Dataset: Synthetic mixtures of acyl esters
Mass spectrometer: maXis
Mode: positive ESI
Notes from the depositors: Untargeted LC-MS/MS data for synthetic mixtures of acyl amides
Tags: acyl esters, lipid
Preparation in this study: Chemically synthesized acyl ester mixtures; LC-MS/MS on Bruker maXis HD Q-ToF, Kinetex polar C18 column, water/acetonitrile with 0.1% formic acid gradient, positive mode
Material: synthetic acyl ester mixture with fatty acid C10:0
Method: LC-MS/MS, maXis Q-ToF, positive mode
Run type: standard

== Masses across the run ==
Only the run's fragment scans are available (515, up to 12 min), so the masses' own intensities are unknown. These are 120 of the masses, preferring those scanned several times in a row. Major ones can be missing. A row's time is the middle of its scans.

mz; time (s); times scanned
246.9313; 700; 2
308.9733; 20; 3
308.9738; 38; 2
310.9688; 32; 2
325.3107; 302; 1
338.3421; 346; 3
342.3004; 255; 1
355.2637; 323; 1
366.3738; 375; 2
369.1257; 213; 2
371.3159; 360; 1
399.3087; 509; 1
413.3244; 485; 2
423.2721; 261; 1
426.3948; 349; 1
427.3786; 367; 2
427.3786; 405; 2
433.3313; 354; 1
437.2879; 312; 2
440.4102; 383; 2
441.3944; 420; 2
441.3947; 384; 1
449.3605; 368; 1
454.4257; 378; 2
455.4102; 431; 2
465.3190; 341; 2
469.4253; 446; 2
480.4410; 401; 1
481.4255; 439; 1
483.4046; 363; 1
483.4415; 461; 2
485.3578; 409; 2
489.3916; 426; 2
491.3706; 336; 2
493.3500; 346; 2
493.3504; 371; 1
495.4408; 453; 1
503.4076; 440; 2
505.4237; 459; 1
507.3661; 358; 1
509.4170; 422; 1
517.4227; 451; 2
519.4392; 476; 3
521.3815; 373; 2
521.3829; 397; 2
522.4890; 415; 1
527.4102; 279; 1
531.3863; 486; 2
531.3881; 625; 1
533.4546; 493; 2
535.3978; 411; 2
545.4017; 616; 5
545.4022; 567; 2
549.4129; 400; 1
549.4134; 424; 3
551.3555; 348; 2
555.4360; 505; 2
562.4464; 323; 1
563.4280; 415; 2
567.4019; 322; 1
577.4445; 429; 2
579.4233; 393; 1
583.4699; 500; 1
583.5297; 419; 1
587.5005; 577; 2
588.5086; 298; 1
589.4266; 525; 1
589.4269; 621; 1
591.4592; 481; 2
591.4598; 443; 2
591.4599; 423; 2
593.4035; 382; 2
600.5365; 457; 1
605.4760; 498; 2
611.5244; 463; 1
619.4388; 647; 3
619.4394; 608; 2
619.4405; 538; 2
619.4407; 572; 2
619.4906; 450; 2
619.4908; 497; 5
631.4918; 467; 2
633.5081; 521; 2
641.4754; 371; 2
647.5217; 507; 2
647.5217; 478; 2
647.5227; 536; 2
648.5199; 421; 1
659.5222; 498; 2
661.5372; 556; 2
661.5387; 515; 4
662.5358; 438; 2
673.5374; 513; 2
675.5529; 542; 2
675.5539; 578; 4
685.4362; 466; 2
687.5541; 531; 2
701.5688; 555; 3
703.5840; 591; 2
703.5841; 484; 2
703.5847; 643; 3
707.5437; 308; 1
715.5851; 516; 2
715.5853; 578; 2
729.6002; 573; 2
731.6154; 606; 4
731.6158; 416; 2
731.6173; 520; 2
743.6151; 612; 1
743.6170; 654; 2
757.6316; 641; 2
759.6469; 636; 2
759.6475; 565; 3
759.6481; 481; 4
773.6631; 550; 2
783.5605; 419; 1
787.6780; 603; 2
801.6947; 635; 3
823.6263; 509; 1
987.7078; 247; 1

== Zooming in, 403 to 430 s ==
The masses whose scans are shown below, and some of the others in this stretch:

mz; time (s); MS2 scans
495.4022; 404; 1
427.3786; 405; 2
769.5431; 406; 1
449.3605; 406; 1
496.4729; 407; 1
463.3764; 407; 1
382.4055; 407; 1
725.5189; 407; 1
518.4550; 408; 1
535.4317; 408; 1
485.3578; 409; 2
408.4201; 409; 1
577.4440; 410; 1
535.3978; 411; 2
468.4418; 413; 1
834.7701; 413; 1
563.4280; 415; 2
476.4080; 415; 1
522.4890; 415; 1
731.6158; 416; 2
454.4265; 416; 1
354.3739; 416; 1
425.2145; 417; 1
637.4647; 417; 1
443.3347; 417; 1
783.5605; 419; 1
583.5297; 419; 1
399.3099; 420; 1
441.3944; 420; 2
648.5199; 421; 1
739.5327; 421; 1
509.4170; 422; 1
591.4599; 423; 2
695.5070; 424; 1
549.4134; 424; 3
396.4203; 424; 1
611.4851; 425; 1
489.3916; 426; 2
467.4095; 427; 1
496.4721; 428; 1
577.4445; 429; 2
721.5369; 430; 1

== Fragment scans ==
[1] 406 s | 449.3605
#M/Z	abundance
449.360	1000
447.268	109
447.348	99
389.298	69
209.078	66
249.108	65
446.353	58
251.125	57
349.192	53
Ion formula C26H50NaO4+; adduct and structure open. This ion alone may not settle the call.

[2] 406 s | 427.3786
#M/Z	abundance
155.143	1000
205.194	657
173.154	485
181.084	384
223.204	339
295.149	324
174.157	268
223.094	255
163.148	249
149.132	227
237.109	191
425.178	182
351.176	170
Ion formula C26H51O4+; adduct and structure open. A better scan would help confirm this.

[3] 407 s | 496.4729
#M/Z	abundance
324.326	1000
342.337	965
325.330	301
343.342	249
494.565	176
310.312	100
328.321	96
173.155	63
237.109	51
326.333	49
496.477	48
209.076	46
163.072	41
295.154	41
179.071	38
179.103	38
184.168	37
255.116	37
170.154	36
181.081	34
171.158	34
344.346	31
Likely formula C31H61NO3 ([M+H]+, ion C31H62NO3+). Class: Fatty Acyls.
Peak assignments: m/z 496.477 precursor; m/z 342.337 C21H44NO2+; m/z 328.321 C20H42NO2+; m/z 324.326 C21H42NO+

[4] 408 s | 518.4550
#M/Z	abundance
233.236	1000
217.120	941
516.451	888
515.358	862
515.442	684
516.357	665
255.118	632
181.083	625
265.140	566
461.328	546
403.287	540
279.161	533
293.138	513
Appears at about the same time as scan 3, and the two masses fit one molecule, C31H61NO3, as [M+H]+ there and [M+Na]+ here. Going by this scan only: Ion formula probably C33H60NO3+. A better scan would help confirm this.

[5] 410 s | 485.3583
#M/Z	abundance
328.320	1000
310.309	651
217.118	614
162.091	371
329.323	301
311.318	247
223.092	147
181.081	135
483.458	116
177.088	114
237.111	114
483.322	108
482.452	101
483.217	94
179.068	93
Formula candidates: C26H49N2O6+, score 0.14.

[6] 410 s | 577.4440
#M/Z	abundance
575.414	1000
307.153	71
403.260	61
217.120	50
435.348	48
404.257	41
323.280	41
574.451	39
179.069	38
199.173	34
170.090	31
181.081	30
Ion formula C33H62NaO6+; adduct and structure open. A better scan would help confirm this. Some main peaks are unassigned, so the spectrum may be mixed.

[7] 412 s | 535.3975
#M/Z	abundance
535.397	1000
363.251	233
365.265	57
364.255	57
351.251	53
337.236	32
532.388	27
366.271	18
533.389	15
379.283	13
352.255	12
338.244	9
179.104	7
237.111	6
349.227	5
Ion formula probably C30H56NaO6+.
Peak assignments: m/z 535.397 precursor; m/z 365.265 C20H38NaO4+; m/z 363.251 C20H36NaO4+; m/z 351.251 C19H36NaO4+; m/z 337.236 C18H34NaO4+

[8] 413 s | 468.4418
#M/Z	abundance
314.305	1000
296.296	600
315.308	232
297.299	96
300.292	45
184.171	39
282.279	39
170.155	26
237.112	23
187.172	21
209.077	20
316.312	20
Ion formula C29H58NO3+; adduct and structure open.
Peak assignments: m/z 314.305 C19H40NO2+; m/z 296.296 C19H38NO+

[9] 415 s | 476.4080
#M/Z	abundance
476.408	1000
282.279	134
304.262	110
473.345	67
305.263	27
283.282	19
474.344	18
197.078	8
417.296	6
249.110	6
A weak lead: Cer 28:1;O2, C28H55NO3, [M+Na]+.

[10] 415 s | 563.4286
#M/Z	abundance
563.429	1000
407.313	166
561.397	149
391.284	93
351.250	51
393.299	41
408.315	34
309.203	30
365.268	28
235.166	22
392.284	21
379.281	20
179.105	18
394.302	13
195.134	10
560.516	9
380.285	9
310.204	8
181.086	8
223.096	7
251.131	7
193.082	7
Likely formula C32H60O6 ([M+Na]+, ion C32H60NaO6+). A better scan would help confirm this.
Peak assignments: m/z 563.429 precursor; m/z 407.313 C23H44NaO4+; m/z 393.299 C24H41O4+; m/z 379.281 C21H40NaO4+; m/z 365.268 C22H37O4+; m/z 351.250 C19H36NaO4+; m/z 309.203 C16H30NaO4+; m/z 235.166 C13H24NaO2+; m/z 223.096 C12H15O4+; m/z 181.086 C10H13O3+

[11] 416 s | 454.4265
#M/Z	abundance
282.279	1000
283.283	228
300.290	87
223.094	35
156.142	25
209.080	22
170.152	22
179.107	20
Appears at about the same time as scan 9, and together they fit one molecule, C28H55NO3, as [M+Na]+ there and [M+H]+ here. So this ion is probably C28H56NO3+.
Peak assignments: m/z 300.290 C18H38NO2+; m/z 282.279 C18H36NO+

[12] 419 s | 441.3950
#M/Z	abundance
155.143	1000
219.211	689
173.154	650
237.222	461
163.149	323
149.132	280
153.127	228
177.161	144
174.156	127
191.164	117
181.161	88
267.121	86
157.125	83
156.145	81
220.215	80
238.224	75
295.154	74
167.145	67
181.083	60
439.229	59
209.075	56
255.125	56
Likely formula C27H52O4 ([M+H]+, ion C27H53O4+). Class: Fatty Acyls.
Peak assignments: m/z 237.222 C16H29O+; m/z 219.211 C16H27+; m/z 191.164 C10H23O3+; m/z 173.154 C10H21O2+; m/z 163.149 C12H19+; m/z 155.143 C10H19O+; m/z 153.127 C10H17O+; m/z 149.132 C11H17+
Structure candidates for C27H52O4 [M+H]+, most likely first: CCCCCCCCCCCCCCC(CC(=O)O)OC(=O)CCCCCCCCC 0.29; 9-decanoyloxyheptadecanoic acid, CCCCCCCCCC(=O)OC(CCCCCCCC)CCCCCCCC(=O)O 0.09; not listed 0.62

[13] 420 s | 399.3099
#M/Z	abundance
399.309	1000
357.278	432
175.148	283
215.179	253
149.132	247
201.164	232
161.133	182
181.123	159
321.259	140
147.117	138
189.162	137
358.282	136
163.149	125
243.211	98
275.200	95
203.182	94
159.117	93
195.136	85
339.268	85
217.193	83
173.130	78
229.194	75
Small ions: 161.133 C12H17+, 159.117 C12H15+, 149.132 C11H17+.

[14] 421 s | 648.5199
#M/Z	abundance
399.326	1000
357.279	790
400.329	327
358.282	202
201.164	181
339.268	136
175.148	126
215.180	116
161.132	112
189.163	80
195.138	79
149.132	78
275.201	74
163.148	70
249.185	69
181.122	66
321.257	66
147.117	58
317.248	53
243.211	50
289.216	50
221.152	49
Ion formula probably C39H70NO6+.
Peak assignments: m/z 399.326 C27H43O2+; m/z 357.279 C24H37O2+; m/z 339.268 C24H35O+; m/z 321.257 C24H33+; m/z 317.248 C21H33O2+; m/z 289.216 C19H29O2+; m/z 275.201 C18H27O2+; m/z 249.185 C16H25O2+; m/z 243.211 C18H27+; m/z 215.180 C16H23+; m/z 201.164 C15H21+; m/z 195.138 C12H19O2+; m/z 189.163 C14H21+; m/z 181.122 C11H17O2+; m/z 175.148 C13H19+; m/z 163.148 C12H19+; m/z 161.132 C12H17+; m/z 149.132 C11H17+; m/z 147.117 C11H15+

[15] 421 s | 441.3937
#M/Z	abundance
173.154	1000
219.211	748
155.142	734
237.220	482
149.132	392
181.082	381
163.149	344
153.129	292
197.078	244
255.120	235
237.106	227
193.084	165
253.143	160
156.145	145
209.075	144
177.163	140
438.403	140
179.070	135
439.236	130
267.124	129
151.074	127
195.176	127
Ion formula C27H53O4+; adduct and structure open. A better scan would help confirm this.

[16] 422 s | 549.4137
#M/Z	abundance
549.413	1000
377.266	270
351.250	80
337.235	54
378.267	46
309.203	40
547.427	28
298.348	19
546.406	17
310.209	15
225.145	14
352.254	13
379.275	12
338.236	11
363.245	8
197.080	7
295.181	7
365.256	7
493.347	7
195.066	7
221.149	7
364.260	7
Ion formula probably C31H58NaO6+.
Peak assignments: m/z 549.413 precursor; m/z 377.266 C21H38NaO4+; m/z 351.250 C19H36NaO4+; m/z 337.235 C18H34NaO4+; m/z 309.203 C16H30NaO4+

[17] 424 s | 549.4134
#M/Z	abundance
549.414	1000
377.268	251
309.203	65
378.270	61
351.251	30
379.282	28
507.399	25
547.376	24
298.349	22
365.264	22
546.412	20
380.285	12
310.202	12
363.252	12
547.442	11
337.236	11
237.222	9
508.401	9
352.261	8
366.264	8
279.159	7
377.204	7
Ion formula probably C31H58NaO6+. A better scan would help confirm this.

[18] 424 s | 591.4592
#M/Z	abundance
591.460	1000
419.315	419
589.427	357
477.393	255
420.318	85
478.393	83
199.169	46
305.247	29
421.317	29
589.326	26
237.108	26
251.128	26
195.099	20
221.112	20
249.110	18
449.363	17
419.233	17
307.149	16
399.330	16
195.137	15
Ion formula probably C34H64NaO6+. This ion alone may not settle the call.

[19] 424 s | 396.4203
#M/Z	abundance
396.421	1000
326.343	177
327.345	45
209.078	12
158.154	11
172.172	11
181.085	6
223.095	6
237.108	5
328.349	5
Ion formula C26H54NO+; adduct and structure open. A better scan would help confirm this.
Peak assignments: m/z 396.421 precursor; m/z 326.343 C21H44NO+ (loss of C5H10); m/z 158.154 C9H20NO+

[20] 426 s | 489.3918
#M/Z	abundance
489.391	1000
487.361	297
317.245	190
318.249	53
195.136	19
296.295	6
Ion formula C29H54NaO4+; adduct and structure open. This ion alone may not settle the call.

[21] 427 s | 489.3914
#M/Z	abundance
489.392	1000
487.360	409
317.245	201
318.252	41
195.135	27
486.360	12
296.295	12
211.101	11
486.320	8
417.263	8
Ion formula C29H54NaO4+; adduct and structure open. This ion alone may not settle the call.

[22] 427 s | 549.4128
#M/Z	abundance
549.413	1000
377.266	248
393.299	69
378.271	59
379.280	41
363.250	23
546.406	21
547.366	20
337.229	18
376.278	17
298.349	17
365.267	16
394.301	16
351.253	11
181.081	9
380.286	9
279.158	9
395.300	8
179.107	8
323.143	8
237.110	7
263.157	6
Ion formula probably C31H58NaO6+.
Peak assignments: m/z 549.413 precursor; m/z 377.266 C21H38NaO4+; m/z 365.267 C22H37O4+; m/z 363.250 C20H36NaO4+; m/z 351.253 C21H35O4+

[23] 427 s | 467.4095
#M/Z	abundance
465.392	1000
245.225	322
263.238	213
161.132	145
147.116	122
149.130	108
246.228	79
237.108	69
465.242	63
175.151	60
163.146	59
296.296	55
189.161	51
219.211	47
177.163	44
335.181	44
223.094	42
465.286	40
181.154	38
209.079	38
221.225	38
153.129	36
Likely formula C29H54O4 ([M+H]+, ion C29H55O4+).

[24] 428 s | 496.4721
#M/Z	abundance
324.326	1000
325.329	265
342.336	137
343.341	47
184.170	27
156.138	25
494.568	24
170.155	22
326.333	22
Likely formula C31H61NO3 ([M+H]+, ion C31H62NO3+). Class: Fatty Acyls.
Peak assignments: m/z 342.336 C21H44NO2+; m/z 324.326 C21H42NO+

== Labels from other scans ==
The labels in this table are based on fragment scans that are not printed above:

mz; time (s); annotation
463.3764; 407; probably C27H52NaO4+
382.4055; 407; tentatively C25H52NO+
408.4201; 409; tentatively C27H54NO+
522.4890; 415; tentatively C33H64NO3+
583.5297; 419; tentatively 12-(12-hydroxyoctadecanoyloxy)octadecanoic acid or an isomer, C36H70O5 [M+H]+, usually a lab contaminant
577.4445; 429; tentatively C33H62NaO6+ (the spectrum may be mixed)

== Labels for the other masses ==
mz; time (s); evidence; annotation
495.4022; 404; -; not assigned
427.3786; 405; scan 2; probably C26H51O4+
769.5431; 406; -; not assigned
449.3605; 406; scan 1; probably C26H50NaO4+
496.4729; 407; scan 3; probably C31H61NO3 [M+H]+
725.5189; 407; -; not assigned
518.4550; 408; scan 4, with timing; tentatively C33H60NO3+, though it may just be [M+Na]+ of the molecule that gives 496.4729 (C31H61NO3)
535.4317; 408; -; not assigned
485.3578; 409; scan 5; not assigned
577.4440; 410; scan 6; probably C33H62NaO6+ (the spectrum may be mixed)
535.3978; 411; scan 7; tentatively C30H56NaO6+
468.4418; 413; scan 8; C29H58NO3+
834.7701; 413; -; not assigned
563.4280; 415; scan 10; probably C32H60O6 [M+Na]+
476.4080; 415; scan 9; tentatively Cer 28:1;O2, C28H55NO3 [M+Na]+
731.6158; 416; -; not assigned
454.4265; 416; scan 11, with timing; probably [M+H]+ of the molecule that gives 476.4080 (tentatively Cer 28:1;O2)
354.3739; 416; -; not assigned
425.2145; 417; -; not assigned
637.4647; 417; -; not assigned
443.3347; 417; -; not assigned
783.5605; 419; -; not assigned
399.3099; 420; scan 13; not assigned
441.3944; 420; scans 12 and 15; probably C27H52O4 [M+H]+
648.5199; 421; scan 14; tentatively C39H70NO6+
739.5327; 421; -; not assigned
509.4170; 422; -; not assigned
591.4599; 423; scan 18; tentatively C34H64NaO6+
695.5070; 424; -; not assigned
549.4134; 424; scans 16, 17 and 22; tentatively C31H58NaO6+
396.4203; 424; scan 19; probably C26H54NO+
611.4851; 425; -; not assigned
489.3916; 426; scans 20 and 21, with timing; probably [M+Na]+ of the molecule that gives 467.4095 (C29H54O4)
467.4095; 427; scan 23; probably C29H54O4 [M+H]+
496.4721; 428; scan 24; probably C31H61NO3 [M+H]+
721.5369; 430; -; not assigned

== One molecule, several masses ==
- At 415 s, 2 masses probably come from one molecule, tentatively Cer 28:1;O2 (C28H55NO3): 476.4080 [M+Na]+ and 454.4265 [M+H]+.
- At 427 s, 2 masses probably come from one molecule, C29H54O4: 467.4095 [M+H]+ and 489.3916 [M+Na]+.